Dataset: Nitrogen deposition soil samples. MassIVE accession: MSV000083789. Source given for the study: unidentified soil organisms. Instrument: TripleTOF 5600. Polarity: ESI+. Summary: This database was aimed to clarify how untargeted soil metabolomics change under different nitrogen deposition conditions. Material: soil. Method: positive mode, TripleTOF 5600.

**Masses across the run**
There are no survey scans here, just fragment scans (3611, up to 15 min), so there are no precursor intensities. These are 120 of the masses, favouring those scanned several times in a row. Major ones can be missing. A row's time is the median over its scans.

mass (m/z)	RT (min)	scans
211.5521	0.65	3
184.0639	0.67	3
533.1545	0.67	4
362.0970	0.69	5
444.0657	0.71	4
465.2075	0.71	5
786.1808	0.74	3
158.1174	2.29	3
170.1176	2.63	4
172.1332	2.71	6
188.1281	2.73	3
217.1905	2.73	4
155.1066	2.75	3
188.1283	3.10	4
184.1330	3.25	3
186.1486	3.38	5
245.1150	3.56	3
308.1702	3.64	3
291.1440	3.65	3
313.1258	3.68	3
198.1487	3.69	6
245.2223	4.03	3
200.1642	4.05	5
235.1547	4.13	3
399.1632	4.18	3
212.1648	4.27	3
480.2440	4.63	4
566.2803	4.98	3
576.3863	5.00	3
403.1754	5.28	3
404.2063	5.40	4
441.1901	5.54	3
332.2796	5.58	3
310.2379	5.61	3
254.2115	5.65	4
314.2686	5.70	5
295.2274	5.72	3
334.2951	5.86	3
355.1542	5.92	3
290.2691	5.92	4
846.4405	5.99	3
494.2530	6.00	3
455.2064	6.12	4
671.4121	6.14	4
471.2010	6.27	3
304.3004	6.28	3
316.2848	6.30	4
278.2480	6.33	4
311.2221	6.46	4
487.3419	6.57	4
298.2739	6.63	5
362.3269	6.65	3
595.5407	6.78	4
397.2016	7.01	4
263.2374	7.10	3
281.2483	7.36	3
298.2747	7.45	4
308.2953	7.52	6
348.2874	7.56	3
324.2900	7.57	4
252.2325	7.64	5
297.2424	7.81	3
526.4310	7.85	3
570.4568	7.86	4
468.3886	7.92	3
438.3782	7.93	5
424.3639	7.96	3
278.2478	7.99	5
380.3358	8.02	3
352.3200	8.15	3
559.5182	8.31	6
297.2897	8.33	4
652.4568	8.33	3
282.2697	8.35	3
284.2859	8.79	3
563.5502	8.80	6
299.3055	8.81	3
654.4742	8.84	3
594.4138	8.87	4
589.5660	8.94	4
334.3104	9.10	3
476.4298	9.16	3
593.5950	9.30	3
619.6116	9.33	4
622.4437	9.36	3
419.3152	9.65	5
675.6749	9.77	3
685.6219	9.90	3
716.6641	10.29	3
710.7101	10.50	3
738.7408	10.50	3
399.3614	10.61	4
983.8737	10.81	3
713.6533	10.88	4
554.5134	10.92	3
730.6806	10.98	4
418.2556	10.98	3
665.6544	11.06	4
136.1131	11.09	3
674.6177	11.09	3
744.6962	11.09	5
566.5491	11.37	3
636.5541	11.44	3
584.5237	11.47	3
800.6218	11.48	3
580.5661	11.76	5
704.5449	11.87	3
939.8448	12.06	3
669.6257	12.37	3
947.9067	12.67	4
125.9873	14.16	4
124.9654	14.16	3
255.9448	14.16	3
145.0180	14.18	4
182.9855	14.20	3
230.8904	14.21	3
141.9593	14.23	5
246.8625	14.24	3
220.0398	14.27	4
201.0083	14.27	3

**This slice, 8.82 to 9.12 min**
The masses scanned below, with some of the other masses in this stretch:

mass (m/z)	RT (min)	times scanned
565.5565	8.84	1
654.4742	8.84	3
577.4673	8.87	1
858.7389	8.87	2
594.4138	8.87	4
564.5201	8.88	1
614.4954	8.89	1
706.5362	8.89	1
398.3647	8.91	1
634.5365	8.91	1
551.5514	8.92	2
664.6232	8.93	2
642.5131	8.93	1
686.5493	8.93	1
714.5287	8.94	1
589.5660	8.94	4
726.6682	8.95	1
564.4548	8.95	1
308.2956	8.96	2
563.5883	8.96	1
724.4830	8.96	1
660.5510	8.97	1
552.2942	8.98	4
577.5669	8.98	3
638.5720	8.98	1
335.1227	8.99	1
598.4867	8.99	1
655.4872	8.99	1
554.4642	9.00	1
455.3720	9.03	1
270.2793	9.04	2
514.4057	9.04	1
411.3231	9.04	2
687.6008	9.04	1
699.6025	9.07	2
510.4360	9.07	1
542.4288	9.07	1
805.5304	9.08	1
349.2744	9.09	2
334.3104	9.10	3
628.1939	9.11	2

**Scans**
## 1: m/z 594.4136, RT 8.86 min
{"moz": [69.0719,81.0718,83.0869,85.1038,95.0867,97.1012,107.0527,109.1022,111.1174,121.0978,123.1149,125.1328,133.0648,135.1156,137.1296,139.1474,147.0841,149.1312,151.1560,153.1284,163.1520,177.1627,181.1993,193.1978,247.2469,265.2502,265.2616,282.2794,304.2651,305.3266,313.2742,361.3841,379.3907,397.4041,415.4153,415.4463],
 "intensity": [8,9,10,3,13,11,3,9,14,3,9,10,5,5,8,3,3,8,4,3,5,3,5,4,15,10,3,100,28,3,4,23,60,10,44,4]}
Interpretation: By mass alone: 125.1328 C9H17+, 111.1174 C8H15+, 109.1022 C8H13+, 97.1012 C7H13+, 95.0867 C7H11+, 83.0869 C6H11+.

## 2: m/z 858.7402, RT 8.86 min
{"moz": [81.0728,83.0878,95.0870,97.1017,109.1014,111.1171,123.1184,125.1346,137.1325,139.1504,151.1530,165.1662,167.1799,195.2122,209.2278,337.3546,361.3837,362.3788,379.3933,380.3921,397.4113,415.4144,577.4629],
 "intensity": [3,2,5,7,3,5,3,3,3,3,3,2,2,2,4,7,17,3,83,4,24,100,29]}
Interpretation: By mass alone: 111.1171 C8H15+, 97.1017 C7H13+.

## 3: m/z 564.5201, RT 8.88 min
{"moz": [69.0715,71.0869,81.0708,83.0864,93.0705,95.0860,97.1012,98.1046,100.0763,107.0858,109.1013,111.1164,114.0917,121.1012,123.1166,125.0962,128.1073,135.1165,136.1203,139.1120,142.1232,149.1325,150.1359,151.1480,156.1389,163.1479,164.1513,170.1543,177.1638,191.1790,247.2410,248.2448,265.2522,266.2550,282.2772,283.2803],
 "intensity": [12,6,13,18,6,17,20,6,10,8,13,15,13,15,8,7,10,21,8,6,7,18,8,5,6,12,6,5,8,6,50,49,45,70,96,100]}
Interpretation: By mass alone: 111.1164 C8H15+, 97.1012 C7H13+, 95.0860 C7H11+, 93.0705 C7H9+, 83.0864 C6H11+, 81.0708 C6H9+, 71.0869 C5H11+, 69.0715 C5H9+.

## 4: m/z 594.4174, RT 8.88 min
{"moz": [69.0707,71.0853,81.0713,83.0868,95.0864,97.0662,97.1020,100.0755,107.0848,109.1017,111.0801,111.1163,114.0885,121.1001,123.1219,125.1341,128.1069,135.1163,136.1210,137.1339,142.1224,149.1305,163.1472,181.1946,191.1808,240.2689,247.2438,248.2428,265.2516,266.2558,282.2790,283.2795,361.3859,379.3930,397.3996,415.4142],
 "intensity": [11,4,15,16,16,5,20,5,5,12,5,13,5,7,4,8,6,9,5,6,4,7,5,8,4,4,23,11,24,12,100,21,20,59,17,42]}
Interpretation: By mass alone: 137.1339 C10H17+, 125.1341 C9H17+, 111.1163 C8H15+, 109.1017 C8H13+, 97.1020 C7H13+, 95.0864 C7H11+, 83.0868 C6H11+, 81.0713 C6H9+, 69.0707 C5H9+.

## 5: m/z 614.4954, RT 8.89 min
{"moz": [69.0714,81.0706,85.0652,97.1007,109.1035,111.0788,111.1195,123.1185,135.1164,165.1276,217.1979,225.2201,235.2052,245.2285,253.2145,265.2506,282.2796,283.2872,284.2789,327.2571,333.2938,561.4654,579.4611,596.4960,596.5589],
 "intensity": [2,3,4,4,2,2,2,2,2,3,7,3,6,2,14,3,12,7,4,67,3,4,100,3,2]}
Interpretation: Composition C35H68NO7+; not identified further. Likely class: Glycerolipids.
Peaks: 579.4611 C35H63O6+ (loss of H2O + NH3) | 282.2796 C18H36NO+ | 253.2145 C16H29O2+ | 235.2052 C16H27O+ | 85.0652 C5H9O+

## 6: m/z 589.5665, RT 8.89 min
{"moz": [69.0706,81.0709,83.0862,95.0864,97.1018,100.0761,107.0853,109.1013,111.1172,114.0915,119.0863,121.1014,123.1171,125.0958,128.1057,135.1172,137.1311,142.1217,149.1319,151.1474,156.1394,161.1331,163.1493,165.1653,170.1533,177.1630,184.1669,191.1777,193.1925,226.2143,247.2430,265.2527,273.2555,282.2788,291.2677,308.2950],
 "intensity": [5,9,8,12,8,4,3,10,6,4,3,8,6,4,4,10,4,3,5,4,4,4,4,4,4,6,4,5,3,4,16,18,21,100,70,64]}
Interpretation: Best ion formula, uncertain: C38H73N2O2+.
Peaks: 308.2950 C20H38NO+ | 291.2677 C20H35O+ | 282.2788 C18H36NO+ | 265.2527 C18H33O+ | 247.2430 C18H31+ | 191.1777 C9H23N2O2+ | 177.1630 C13H21+ | 151.1474 C11H19+ | 149.1319 C11H17+ | 137.1311 C10H17+ | 135.1172 C10H15+ | 128.1057 C7H14NO+ | 123.1171 C9H15+ | 121.1014 C9H13+ | 111.1172 C8H15+ | 109.1013 C8H13+ | 100.0761 C5H10NO+ | 97.1018 C7H13+ | 95.0864 C7H11+ | 83.0862 C6H11+ | 81.0709 C6H9+ | 69.0706 C5H9+

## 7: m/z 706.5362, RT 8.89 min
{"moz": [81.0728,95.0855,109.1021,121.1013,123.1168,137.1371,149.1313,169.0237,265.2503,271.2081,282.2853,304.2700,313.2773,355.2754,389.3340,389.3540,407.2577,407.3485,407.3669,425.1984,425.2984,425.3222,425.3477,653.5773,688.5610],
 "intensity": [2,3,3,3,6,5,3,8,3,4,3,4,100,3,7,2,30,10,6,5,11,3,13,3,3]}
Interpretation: C38H77NO8P+; most likely C38H76NO8P as [M+H]+. No structure assigned. Likely class: Glycerophospholipids.
Chance of each structure: CCCCCCCCC=CCCCCCCCC(=O)OC(COC(=O)CCCCCCCCCCCCCCC)COP(=O)(O)OC as [M+NH4]+, p=0.14 | CCCCCCCC=CCCCCCCCC(O)OCC(COP(=O)(O)OCCN)OC(=O)CCCCCCCCCCCCCCC as [M+H]+, p=0.13 | CCCCCCC=CCCCCCCCC(=O)OC(COC(=O)CCCCCCCCCCCCCCC)COP(=O)(O)OCCC as [M+NH4]+, p=0.08 | CCCCCCCC=CCCCCCCCC(=O)OC(COC(=O)CCCCCCCCCCCCCCC)COP(=O)(O)OCC as [M+NH4]+, p=0.05 | CCCCCCC=CCCCCCCCCCC(=O)OC(COC(=O)CCCCCCCCCCCCCCC)COP(=O)(O)OC as [M+NH4]+, p=0.05 | something else, p=0.55
Peaks: 407.3669 C23H52O3P+ | 407.2577 C20H40O6P+ | 123.1168 C9H15+

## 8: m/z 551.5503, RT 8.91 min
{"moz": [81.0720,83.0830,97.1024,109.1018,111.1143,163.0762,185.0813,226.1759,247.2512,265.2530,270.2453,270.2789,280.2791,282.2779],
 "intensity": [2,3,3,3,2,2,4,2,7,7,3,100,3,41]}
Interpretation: Composition C35H71N2O2+; not identified further.
Peaks: 282.2779 C18H36NO+ | 270.2789 C17H36NO+ | 265.2530 C18H33O+

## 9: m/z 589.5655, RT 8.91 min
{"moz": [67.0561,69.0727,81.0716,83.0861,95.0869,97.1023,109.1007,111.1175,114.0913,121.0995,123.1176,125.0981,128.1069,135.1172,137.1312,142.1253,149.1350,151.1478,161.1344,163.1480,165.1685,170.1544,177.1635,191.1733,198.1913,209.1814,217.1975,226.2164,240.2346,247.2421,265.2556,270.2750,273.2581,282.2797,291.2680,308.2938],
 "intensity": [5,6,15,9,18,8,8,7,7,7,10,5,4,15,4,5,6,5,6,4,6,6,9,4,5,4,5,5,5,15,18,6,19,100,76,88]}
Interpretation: Best ion formula, uncertain: C38H73N2O2+.
Peaks: 308.2938 C20H38NO+ | 291.2680 C20H35O+ | 282.2797 C18H36NO+ | 273.2581 C20H33+ | 265.2556 C18H33O+ | 247.2421 C18H31+ | 240.2346 C15H30NO+ | 226.2164 C14H28NO+ | 217.1975 C16H25+ | 177.1635 C13H21+ | 170.1544 C10H20NO+ | 163.1480 C12H19+ | 161.1344 C12H17+ | 151.1478 C11H19+ | 137.1312 C10H17+ | 135.1172 C10H15+ | 128.1069 C7H14NO+ | 123.1176 C9H15+ | 114.0913 C6H12NO+ | 111.1175 C8H15+ | 109.1007 C8H13+ | 97.1023 C7H13+ | 95.0869 C7H11+ | 83.0861 C6H11+ | 81.0716 C6H9+

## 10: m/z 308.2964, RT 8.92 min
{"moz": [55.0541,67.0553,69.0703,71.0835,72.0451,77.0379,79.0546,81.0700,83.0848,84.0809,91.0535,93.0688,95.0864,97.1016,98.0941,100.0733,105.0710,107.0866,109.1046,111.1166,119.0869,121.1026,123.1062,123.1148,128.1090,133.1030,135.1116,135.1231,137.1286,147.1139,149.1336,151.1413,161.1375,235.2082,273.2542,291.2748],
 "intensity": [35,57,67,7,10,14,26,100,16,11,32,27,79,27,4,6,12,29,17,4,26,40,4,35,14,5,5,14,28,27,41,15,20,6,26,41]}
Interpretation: C20H38NO+; most likely C20H37NO as [M+H]+. No structure assigned.
Peaks: 235.2082 C16H27O+ (loss of C4H11N) | 149.1336 C11H17+ | 133.1030 C10H13+ | 121.1026 C9H13+ | 119.0869 C9H11+ | 111.1166 C8H15+ | 107.0866 C8H11+ | 105.0710 C8H9+ | 97.1016 C7H13+ | 95.0864 C7H11+ | 93.0688 C7H9+ | 91.0535 C7H7+ | 84.0809 C5H10N+ | 83.0848 C6H11+ | 81.0700 C6H9+ | 79.0546 C6H7+ | 77.0379 C6H5+ | 72.0451 C3H6NO+ | 69.0703 C5H9+ | 67.0553 C5H7+ | 55.0541 C4H7+

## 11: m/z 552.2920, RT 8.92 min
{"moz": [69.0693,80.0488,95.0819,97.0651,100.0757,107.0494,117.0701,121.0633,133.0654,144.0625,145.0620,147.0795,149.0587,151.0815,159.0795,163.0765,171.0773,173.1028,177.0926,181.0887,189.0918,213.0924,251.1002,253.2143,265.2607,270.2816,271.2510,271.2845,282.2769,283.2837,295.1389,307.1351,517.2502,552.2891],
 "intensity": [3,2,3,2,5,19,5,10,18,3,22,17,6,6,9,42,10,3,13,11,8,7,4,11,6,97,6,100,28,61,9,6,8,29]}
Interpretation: Best ion formula, uncertain: C32H42NO7+. A better scan would help confirm this.

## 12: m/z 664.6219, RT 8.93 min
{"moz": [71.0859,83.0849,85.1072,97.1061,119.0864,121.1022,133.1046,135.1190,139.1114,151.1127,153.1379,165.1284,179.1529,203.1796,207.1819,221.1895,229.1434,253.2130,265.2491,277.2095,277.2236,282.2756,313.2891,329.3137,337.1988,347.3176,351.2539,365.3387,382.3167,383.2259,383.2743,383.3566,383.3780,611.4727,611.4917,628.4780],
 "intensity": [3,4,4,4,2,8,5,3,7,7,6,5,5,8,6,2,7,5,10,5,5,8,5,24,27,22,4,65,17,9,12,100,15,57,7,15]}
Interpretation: Best ion formula, uncertain: C42H82NO4+. This ion alone may not settle the call.
Peaks: 383.3566 C24H47O3+ | 365.3387 C24H45O2+ | 351.2539 C21H35O4+ | 347.3176 C20H43O4+ | 313.2891 C23H37+ | 229.1434 C12H21O4+ | 203.1796 C15H23+ | 165.1284 C11H17O+ | 151.1127 C10H15O+ | 139.1114 C9H15O+ | 121.1022 C9H13+ | 83.0849 C6H11+

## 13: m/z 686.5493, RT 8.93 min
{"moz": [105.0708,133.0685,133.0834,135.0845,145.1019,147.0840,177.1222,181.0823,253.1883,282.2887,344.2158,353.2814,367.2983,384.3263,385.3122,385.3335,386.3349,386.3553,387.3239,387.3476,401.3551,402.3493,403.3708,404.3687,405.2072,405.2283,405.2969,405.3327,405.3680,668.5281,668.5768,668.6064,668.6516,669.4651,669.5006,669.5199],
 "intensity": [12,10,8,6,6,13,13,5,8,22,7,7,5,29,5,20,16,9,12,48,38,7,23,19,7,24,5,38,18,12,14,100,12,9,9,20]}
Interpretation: Losses from the precursor: NH3 to 669.5199. By mass alone: 145.1019 C11H13+, 105.0708 C8H9+.

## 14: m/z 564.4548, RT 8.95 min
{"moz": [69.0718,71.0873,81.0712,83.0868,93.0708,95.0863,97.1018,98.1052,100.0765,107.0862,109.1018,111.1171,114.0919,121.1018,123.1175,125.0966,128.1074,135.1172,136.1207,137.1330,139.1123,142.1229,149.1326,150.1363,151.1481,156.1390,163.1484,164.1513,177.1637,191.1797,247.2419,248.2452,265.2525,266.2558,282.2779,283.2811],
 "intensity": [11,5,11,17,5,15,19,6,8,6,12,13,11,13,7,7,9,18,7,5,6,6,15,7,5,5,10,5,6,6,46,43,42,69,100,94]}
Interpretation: By mass alone: 123.1175 C9H15+, 121.1018 C9H13+, 111.1171 C8H15+, 109.1018 C8H13+, 107.0862 C8H11+, 97.1018 C7H13+, 95.0863 C7H11+, 83.0868 C6H11+, 81.0712 C6H9+, 71.0873 C5H11+.

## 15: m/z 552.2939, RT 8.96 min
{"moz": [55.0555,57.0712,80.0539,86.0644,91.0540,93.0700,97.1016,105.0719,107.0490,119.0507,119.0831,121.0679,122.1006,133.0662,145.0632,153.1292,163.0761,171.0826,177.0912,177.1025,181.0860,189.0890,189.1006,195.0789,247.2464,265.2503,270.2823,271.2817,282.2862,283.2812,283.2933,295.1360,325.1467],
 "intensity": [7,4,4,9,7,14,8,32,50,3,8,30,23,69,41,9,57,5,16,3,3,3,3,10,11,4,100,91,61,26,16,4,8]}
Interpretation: Best ion formula, uncertain: C32H42NO7+. A better scan would help confirm this. Some main peaks are unassigned, so the spectrum may be mixed.

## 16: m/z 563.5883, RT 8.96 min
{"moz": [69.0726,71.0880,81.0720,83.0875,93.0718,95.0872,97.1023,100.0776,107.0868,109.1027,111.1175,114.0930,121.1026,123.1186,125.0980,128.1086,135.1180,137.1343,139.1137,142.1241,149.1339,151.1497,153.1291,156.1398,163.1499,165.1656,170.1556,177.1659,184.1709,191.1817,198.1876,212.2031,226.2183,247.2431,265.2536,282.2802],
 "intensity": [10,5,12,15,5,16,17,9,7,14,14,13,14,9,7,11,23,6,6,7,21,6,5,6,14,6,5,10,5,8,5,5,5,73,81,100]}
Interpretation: By mass alone: 165.1656 C12H21+, 163.1499 C12H19+, 156.1398 C9H18NO+, 151.1497 C11H19+, 149.1339 C11H17+, 142.1241 C8H16NO+, 139.1137 C9H15O+, 137.1343 C10H17+, 135.1180 C10H15+, 128.1086 C7H14NO+, 125.0980 C8H13O+, 123.1186 C9H15+, 121.1026 C9H13+, 114.0930 C6H12NO+, 111.1175 C8H15+, 109.1027 C8H13+, 107.0868 C8H11+, 97.1023 C7H13+, 95.0872 C7H11+. Candidate ion formulas, none certain: C37H75N2O+ 0.26.

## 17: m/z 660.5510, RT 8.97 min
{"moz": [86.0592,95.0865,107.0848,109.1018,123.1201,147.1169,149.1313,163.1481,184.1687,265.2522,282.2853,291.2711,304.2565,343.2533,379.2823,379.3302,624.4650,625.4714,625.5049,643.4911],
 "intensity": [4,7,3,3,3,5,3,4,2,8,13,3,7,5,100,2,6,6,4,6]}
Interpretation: Composition C39H75NNaO5+; not identified further. This ion alone may not settle the call.
Peaks: 147.1169 C11H15+ | 95.0865 C7H11+

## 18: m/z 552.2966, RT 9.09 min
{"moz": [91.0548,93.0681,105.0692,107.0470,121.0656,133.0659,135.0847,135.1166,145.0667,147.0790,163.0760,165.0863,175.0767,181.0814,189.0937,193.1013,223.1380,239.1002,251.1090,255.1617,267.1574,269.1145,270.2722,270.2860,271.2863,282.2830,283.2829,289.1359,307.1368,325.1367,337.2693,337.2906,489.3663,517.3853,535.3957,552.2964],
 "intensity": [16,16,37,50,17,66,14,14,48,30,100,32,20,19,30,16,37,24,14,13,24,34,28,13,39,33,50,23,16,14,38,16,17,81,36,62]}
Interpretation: Best ion formula, uncertain: C32H42NO7+. A better scan would help confirm this.

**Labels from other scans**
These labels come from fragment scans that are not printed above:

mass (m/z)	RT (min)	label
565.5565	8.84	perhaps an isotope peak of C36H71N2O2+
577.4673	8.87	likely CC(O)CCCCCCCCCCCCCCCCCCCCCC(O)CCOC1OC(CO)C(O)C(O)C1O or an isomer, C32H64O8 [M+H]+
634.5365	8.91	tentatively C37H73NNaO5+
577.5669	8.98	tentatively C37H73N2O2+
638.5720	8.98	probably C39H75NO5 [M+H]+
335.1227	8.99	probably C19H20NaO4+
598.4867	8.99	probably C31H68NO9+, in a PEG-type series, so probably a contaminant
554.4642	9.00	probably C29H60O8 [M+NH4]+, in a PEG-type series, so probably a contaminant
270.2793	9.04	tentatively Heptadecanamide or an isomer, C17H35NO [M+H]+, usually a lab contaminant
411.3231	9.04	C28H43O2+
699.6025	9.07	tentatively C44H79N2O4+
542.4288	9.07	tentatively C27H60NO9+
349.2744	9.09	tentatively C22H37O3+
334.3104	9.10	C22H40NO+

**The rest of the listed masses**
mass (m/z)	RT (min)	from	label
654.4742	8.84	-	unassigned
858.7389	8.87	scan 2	unassigned
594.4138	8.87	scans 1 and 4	unassigned
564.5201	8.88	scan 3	unassigned
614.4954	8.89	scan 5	C35H68NO7+
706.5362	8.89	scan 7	probably C38H76NO8P [M+H]+
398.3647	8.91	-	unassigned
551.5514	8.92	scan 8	C35H71N2O2+
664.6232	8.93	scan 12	tentatively C42H82NO4+
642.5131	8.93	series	likely a PEG-type polymer or detergent, one of a series 44.026 Da apart in neutral mass
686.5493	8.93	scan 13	unassigned
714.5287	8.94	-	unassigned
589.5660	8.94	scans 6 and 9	tentatively C38H73N2O2+
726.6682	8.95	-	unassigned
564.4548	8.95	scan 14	unassigned
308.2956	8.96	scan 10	probably C20H37NO [M+H]+
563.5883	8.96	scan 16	unassigned
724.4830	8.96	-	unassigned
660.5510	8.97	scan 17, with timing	probably [M+Na]+ of the molecule that gives 638.5720 (C39H75NO5)
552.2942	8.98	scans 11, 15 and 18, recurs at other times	tentatively C32H42NO7+ (perhaps background, or a peak's tail)
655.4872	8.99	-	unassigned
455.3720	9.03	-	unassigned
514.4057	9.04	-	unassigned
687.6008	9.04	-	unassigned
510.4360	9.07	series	likely a PEG-type polymer or detergent, one of a series 44.026 Da apart in neutral mass
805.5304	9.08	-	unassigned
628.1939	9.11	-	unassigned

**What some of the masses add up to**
- At 8.98 min, 2 masses probably come from one molecule, C39H75NO5: 638.5720 [M+H]+ and 660.5510 [M+Na]+.